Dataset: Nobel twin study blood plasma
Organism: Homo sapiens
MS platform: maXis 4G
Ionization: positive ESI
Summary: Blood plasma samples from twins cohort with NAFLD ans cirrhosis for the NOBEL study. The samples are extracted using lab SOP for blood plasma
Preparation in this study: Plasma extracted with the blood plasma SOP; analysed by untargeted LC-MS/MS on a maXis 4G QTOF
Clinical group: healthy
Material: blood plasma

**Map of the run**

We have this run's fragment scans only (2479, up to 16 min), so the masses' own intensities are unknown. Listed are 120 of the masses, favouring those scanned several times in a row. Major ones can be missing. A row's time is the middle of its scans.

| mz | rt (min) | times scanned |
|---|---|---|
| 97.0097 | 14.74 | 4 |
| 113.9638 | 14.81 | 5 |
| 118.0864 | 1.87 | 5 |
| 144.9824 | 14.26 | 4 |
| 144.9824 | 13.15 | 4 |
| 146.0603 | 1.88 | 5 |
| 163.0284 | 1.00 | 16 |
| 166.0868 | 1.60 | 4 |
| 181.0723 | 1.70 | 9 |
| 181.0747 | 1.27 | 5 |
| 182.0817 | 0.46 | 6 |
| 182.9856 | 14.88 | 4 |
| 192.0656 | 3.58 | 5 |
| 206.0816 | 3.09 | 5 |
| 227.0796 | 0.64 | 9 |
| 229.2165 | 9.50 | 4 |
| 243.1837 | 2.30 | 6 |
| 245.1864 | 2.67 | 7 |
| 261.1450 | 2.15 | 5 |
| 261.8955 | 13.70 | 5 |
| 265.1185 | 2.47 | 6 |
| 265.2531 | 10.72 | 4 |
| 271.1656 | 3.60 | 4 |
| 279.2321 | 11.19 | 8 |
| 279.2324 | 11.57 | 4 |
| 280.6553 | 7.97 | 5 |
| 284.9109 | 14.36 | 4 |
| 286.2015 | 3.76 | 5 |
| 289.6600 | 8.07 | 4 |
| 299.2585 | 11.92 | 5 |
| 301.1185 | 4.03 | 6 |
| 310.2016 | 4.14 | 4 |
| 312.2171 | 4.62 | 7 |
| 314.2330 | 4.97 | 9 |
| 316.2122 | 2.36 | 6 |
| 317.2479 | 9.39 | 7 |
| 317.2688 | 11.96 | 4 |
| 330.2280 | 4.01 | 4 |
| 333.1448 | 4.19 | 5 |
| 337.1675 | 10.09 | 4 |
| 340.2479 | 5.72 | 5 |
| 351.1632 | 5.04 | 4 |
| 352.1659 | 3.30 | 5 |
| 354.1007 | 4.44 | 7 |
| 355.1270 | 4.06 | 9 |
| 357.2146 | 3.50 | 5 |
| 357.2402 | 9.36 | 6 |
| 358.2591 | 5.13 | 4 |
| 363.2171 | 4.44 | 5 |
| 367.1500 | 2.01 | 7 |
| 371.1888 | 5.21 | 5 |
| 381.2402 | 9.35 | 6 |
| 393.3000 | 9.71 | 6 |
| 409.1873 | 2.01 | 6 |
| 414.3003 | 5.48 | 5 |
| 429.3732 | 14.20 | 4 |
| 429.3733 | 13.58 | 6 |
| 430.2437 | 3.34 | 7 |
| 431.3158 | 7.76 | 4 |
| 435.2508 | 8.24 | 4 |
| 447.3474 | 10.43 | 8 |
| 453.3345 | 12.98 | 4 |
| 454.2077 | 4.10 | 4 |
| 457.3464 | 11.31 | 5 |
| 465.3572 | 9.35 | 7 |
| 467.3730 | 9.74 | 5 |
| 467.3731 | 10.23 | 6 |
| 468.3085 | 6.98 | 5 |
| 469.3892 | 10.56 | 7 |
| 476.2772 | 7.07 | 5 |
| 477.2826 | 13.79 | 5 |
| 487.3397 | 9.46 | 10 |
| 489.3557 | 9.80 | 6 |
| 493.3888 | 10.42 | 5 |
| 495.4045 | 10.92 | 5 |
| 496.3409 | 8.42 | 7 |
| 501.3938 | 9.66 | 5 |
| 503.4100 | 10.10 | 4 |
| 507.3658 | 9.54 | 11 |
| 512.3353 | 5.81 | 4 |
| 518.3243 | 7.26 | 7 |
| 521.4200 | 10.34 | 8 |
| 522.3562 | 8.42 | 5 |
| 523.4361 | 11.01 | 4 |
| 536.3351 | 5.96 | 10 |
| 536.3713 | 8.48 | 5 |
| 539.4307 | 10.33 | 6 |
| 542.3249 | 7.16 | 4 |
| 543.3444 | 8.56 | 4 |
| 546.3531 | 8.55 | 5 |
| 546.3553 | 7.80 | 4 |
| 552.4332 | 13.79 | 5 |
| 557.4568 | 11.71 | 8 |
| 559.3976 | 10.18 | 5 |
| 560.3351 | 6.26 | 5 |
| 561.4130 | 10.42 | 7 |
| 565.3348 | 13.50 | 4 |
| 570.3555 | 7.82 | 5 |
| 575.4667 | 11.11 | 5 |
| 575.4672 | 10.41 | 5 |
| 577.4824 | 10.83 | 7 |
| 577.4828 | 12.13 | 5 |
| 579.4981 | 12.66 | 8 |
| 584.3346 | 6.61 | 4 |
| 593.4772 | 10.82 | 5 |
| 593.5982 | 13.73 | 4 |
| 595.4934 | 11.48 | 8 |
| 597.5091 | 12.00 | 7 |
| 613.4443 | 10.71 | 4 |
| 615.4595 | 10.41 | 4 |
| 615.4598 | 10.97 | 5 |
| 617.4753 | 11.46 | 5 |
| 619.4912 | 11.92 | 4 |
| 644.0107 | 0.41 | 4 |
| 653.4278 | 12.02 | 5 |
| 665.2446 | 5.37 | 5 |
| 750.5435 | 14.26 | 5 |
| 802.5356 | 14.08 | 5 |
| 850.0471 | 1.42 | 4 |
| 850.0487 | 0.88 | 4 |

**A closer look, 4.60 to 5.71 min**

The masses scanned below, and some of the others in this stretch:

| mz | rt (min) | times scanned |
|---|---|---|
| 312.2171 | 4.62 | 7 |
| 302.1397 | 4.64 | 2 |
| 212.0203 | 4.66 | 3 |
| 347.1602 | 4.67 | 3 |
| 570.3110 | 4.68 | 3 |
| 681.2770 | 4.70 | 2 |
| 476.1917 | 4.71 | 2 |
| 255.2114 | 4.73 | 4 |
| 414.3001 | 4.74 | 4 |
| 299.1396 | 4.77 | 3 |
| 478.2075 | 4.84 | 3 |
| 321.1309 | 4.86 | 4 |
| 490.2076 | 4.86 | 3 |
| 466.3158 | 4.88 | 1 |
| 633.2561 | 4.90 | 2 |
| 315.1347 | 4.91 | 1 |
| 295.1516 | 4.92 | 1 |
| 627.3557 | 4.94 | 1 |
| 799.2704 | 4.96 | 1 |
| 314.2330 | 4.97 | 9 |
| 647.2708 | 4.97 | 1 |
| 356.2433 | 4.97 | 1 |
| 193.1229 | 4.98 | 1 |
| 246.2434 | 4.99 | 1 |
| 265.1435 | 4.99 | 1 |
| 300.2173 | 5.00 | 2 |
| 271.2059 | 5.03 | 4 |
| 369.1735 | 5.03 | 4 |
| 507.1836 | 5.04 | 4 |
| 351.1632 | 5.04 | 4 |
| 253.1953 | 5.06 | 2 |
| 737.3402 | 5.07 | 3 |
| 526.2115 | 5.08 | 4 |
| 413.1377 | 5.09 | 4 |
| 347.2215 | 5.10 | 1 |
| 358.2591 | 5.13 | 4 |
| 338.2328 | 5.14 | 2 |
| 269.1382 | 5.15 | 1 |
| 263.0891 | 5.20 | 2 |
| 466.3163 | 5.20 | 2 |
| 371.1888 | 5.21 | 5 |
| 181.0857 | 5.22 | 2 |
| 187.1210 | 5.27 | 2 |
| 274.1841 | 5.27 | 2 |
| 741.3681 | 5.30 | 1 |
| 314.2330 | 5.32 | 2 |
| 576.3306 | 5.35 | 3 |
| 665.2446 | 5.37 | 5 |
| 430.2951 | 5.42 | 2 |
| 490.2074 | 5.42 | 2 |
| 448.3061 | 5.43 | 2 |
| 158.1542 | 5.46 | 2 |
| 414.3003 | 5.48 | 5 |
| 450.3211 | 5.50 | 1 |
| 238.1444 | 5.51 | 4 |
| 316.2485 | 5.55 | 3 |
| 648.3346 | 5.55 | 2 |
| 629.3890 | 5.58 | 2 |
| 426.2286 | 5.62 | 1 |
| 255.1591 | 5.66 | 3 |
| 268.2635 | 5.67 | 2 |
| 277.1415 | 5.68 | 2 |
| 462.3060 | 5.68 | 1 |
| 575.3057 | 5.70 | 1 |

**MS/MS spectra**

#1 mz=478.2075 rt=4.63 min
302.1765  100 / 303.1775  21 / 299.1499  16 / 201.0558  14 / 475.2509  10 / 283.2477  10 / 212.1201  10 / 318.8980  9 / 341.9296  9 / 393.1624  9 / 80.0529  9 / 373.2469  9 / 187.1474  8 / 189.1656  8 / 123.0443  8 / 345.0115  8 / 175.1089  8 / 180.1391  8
Tentative composition C24H32NO9+.
Peaks:
  123.0443 C7H7O2+
  180.1391 C11H18NO+
  187.1474 C14H19+
  299.1499 C15H23O6+
  302.1765 C18H24NO3+

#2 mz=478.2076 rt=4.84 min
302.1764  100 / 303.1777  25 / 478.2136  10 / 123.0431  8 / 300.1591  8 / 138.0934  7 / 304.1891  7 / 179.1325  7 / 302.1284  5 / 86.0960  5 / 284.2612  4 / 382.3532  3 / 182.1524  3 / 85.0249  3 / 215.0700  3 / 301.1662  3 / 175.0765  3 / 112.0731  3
Tentative composition C24H32NO9+. A better scan would help confirm this.
Peaks:
  86.0960 C5H12N+
  300.1591 C18H22NO3+
  302.1764 C18H24NO3+

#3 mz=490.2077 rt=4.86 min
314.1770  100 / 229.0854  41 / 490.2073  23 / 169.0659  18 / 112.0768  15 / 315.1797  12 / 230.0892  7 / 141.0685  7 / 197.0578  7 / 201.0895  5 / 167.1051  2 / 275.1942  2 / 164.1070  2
Tentative composition C25H32NO9+. A better scan would help confirm this.

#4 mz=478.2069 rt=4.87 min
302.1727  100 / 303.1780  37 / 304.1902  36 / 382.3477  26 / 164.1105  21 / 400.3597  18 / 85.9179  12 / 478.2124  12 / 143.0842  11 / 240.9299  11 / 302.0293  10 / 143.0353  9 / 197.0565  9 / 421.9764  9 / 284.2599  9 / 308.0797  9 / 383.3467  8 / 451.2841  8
Tentative composition C24H32NO9+. A better scan would help confirm this.
Peaks:
  304.1902 C18H26NO3+
  478.2124 C24H32NO9+ (precursor)

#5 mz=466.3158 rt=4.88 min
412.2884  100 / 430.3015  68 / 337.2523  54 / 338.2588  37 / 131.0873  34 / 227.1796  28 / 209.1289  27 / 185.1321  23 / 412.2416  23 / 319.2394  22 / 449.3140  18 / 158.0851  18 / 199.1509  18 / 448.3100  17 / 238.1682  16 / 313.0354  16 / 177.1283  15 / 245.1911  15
Composition C26H44NO6+; not identified further.

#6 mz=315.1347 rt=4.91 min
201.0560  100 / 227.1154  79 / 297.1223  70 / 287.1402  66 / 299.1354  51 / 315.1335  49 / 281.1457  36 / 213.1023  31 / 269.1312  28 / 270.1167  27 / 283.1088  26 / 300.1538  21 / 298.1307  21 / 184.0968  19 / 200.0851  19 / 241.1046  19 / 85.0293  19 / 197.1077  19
Likely formula C17H18N2O4 ([M+H]+, ion C17H19N2O4+).

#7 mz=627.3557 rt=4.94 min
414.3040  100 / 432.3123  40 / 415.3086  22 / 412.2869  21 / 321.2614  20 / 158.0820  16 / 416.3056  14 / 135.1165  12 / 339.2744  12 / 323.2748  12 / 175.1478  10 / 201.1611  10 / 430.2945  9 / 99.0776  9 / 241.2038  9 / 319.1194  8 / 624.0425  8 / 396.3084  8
Tentative composition C32H52NO11+. What was isolated is the M+1 isotope of that ion.

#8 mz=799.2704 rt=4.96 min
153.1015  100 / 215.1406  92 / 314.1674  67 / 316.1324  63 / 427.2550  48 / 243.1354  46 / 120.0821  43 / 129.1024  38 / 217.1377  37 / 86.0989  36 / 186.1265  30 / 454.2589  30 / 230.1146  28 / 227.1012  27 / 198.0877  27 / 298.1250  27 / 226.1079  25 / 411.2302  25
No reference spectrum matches. Formula: undetermined. Small ions: 129.1024 C6H13N2O+.

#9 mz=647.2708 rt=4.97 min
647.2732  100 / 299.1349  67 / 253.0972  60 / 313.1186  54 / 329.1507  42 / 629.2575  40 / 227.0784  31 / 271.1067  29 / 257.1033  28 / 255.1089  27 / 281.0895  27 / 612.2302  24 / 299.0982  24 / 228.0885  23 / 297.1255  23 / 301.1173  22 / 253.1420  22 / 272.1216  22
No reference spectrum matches. Ranked ion formulas (unconfirmed): C32H38F3N4O7+ 0.50.

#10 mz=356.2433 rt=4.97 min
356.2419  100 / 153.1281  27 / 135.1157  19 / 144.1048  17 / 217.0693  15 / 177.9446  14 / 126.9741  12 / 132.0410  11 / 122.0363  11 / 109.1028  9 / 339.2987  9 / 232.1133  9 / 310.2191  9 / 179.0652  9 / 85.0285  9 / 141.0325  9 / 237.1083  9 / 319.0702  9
Tentative composition C19H34NO5+.

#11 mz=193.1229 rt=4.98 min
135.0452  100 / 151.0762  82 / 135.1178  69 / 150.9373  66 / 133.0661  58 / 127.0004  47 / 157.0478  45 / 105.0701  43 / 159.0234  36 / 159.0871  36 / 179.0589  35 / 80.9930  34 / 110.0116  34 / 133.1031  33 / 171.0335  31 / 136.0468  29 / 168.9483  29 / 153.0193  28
Tentative composition C12H17O2+. This spectrum alone may not be enough to confirm it.

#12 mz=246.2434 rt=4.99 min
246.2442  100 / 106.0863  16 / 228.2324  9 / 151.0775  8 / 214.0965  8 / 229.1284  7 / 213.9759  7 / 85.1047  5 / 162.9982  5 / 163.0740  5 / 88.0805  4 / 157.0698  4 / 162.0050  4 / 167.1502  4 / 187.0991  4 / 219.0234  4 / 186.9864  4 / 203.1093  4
Composition C14H32NO2+; not identified further.

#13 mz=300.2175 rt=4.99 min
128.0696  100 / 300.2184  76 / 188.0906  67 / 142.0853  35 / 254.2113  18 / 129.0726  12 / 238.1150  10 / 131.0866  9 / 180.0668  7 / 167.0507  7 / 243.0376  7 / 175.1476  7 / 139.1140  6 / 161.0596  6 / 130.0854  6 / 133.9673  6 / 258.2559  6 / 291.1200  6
Tentative composition C16H30NO4+.

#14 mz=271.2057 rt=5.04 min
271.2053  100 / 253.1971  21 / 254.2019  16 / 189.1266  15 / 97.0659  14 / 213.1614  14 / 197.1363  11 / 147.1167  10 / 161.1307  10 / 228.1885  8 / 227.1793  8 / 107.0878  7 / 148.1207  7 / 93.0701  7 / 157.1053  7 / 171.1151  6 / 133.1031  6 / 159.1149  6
Composition C19H27O+; not identified further.

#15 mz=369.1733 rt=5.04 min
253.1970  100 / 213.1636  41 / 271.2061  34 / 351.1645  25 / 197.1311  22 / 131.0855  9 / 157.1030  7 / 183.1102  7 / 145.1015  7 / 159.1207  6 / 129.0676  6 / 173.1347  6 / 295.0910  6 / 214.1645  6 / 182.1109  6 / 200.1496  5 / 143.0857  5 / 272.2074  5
Composition C19H29O5S+; not identified further. A better scan would help confirm this.

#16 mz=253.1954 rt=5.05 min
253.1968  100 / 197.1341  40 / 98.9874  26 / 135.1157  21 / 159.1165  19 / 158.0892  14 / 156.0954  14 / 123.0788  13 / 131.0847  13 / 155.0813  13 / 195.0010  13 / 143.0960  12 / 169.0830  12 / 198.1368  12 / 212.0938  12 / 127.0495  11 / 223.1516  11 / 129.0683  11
Composition C19H25+; not identified further. This ion alone may not settle the call.

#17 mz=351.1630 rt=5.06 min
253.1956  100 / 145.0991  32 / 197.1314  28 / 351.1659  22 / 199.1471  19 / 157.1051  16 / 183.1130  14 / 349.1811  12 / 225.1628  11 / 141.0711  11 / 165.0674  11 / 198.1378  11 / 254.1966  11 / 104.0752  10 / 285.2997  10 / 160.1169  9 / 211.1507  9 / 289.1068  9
Composition C19H27O4S+; not identified further.

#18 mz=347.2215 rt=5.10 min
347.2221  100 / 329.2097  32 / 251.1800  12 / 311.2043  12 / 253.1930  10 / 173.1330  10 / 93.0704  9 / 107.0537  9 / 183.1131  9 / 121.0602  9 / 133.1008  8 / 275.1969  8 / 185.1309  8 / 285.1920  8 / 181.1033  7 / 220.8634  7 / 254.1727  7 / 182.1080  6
Likely formula C21H30O4 ([M+H]+, ion C21H31O4+).

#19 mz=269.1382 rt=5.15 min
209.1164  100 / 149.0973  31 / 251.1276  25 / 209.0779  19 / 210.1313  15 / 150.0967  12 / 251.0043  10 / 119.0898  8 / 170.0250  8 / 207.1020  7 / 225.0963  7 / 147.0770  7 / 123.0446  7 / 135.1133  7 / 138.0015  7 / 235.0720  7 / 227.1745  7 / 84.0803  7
Likely formula C14H20O5 ([M+H]+, ion C14H21O5+).
Chance of each structure for C14H20O5 [M+H]+:
  CCCCCc1oc(CCC(=O)O)c(C(=O)O)c1C: 0.31
  CC(=O)OCCC=CCC1C(=O)CCC1CC(=O)O: 0.05
  something else: 0.64
Peaks:
  123.0446 C7H7O2+
  207.1020 C12H15O3+
  209.1164 C12H17O3+
  251.1276 C14H19O4+

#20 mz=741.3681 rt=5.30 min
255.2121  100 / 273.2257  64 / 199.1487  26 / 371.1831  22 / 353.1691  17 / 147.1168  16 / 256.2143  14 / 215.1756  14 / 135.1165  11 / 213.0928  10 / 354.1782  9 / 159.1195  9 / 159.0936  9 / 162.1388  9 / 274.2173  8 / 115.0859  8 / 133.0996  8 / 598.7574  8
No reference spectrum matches. Formula: undetermined. Small ions: 147.1168 C11H15+, 135.1165 C10H15+.

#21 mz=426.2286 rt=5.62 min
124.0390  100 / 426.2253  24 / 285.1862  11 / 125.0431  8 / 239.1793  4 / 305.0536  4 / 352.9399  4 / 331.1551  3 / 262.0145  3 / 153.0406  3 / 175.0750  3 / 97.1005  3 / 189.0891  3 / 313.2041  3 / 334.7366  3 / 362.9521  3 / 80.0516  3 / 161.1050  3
Tentative composition C25H32NO5+. A better scan would help confirm this.
Peaks:
  124.0390 C6H6NO2+
  239.1793 C18H23+
  285.1862 C19H25O2+
  426.2253 C25H32NO5+ (precursor)

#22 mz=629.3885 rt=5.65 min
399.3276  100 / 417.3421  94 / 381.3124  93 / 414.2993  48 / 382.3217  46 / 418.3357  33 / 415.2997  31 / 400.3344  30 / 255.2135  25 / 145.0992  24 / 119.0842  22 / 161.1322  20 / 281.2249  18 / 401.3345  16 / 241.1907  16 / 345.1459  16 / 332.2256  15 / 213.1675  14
Tentative composition C33H57O11+. A better scan would help confirm this.

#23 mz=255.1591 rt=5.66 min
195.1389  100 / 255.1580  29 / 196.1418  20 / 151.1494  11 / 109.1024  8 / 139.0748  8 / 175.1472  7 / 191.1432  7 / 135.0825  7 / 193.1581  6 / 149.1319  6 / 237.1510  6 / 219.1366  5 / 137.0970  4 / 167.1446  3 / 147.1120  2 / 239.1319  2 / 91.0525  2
Likely formula C14H22O4 ([M+H]+, ion C14H23O4+). A better scan would help confirm this.
Peaks:
  139.0748 C8H11O2+
  149.1319 C11H17+
  191.1432 C13H19O+
  193.1581 C13H21O+
  195.1389 C12H19O2+
  255.1580 C14H23O4+ (precursor)

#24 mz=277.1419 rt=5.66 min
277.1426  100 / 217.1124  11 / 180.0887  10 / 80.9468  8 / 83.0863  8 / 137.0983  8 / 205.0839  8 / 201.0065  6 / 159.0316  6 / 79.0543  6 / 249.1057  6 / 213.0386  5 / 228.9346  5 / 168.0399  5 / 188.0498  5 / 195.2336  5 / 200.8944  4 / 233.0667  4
Appears at about the same time as scan 23, and together they fit one molecule, C14H22O4, as [M+H]+ there and [M+Na]+ here. That would make the ion C14H22NaO4+.

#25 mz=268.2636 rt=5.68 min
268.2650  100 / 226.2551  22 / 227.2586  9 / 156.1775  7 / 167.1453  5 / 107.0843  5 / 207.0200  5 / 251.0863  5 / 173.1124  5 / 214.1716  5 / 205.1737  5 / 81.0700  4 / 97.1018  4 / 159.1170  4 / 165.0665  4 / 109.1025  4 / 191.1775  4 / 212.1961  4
Tentative composition C17H34NO+.

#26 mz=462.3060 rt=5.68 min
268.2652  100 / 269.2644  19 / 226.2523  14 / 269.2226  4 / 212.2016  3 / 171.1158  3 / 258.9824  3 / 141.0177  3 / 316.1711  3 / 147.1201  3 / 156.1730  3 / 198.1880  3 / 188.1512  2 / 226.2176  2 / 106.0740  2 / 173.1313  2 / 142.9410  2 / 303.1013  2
Tentative composition C23H44NO8+. This spectrum alone may not be enough to confirm it.

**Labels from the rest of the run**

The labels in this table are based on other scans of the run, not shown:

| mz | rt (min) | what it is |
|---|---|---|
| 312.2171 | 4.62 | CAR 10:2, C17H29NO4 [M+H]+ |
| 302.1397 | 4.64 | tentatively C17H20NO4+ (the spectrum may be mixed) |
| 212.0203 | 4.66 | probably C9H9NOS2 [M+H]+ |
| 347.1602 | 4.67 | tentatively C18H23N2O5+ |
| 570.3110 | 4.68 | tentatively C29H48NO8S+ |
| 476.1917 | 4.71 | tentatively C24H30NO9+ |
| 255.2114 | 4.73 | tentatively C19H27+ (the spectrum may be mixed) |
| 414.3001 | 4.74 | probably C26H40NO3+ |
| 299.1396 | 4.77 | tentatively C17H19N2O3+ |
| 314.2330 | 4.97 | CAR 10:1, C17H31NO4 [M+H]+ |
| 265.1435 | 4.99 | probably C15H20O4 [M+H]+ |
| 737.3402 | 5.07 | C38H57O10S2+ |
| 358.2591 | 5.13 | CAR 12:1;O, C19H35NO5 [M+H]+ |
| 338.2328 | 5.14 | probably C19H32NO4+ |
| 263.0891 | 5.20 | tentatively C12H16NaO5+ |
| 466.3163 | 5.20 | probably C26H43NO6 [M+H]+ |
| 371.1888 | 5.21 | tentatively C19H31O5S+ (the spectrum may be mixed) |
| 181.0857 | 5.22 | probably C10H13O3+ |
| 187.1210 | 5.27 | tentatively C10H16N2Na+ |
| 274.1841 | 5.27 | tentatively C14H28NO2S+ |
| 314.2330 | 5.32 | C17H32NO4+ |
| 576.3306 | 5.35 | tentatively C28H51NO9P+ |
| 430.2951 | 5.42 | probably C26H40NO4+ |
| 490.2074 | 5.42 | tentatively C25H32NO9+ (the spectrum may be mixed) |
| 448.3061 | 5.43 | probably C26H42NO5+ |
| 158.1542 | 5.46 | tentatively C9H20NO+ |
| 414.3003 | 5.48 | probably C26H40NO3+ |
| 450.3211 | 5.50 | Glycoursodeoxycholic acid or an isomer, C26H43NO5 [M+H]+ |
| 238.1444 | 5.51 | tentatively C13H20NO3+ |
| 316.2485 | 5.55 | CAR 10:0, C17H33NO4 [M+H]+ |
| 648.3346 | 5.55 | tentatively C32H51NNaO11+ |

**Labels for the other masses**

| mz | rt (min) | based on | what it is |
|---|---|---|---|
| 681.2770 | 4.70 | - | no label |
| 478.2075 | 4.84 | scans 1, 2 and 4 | tentatively C24H32NO9+ |
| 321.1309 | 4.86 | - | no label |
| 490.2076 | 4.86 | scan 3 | tentatively C25H32NO9+ |
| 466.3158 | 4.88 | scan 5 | probably C26H44NO6+ |
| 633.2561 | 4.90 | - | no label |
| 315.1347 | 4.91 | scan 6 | probably C17H18N2O4 [M+H]+ |
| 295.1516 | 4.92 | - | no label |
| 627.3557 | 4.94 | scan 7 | perhaps an isotope peak of C32H52NO11+ |
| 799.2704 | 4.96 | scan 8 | no label |
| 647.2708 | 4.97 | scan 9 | no label |
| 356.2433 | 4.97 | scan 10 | tentatively C19H34NO5+ |
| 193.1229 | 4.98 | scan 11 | tentatively C12H17O2+ |
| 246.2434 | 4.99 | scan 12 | probably C14H32NO2+ |
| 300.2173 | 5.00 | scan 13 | tentatively C16H30NO4+ |
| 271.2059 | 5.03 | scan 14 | probably C19H27O+ |
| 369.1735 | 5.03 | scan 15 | probably C19H29O5S+ |
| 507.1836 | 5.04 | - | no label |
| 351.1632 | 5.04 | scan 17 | probably C19H27O4S+ |
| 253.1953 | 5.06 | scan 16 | probably C19H25+ |
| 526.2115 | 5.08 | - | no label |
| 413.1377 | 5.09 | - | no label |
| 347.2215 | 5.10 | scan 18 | probably C21H30O4 [M+H]+ |
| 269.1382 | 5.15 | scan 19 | probably C14H20O5 [M+H]+ |
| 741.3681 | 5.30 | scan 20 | no label |
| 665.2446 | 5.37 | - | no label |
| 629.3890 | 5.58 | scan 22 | tentatively C33H57O11+ |
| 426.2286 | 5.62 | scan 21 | tentatively C25H32NO5+ |
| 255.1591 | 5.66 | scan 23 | probably C14H22O4 [M+H]+ |
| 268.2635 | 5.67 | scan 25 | tentatively C17H34NO+ |
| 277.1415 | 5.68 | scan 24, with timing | probably [M+Na]+ of the molecule that gives 255.1591 (C14H22O4) |
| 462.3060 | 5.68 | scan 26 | tentatively C23H44NO8+ |
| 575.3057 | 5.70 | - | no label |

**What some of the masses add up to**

- At 5.66 min, 2 masses probably come from one molecule, C14H22O4: 255.1591 [M+H]+ and 277.1415 [M+Na]+.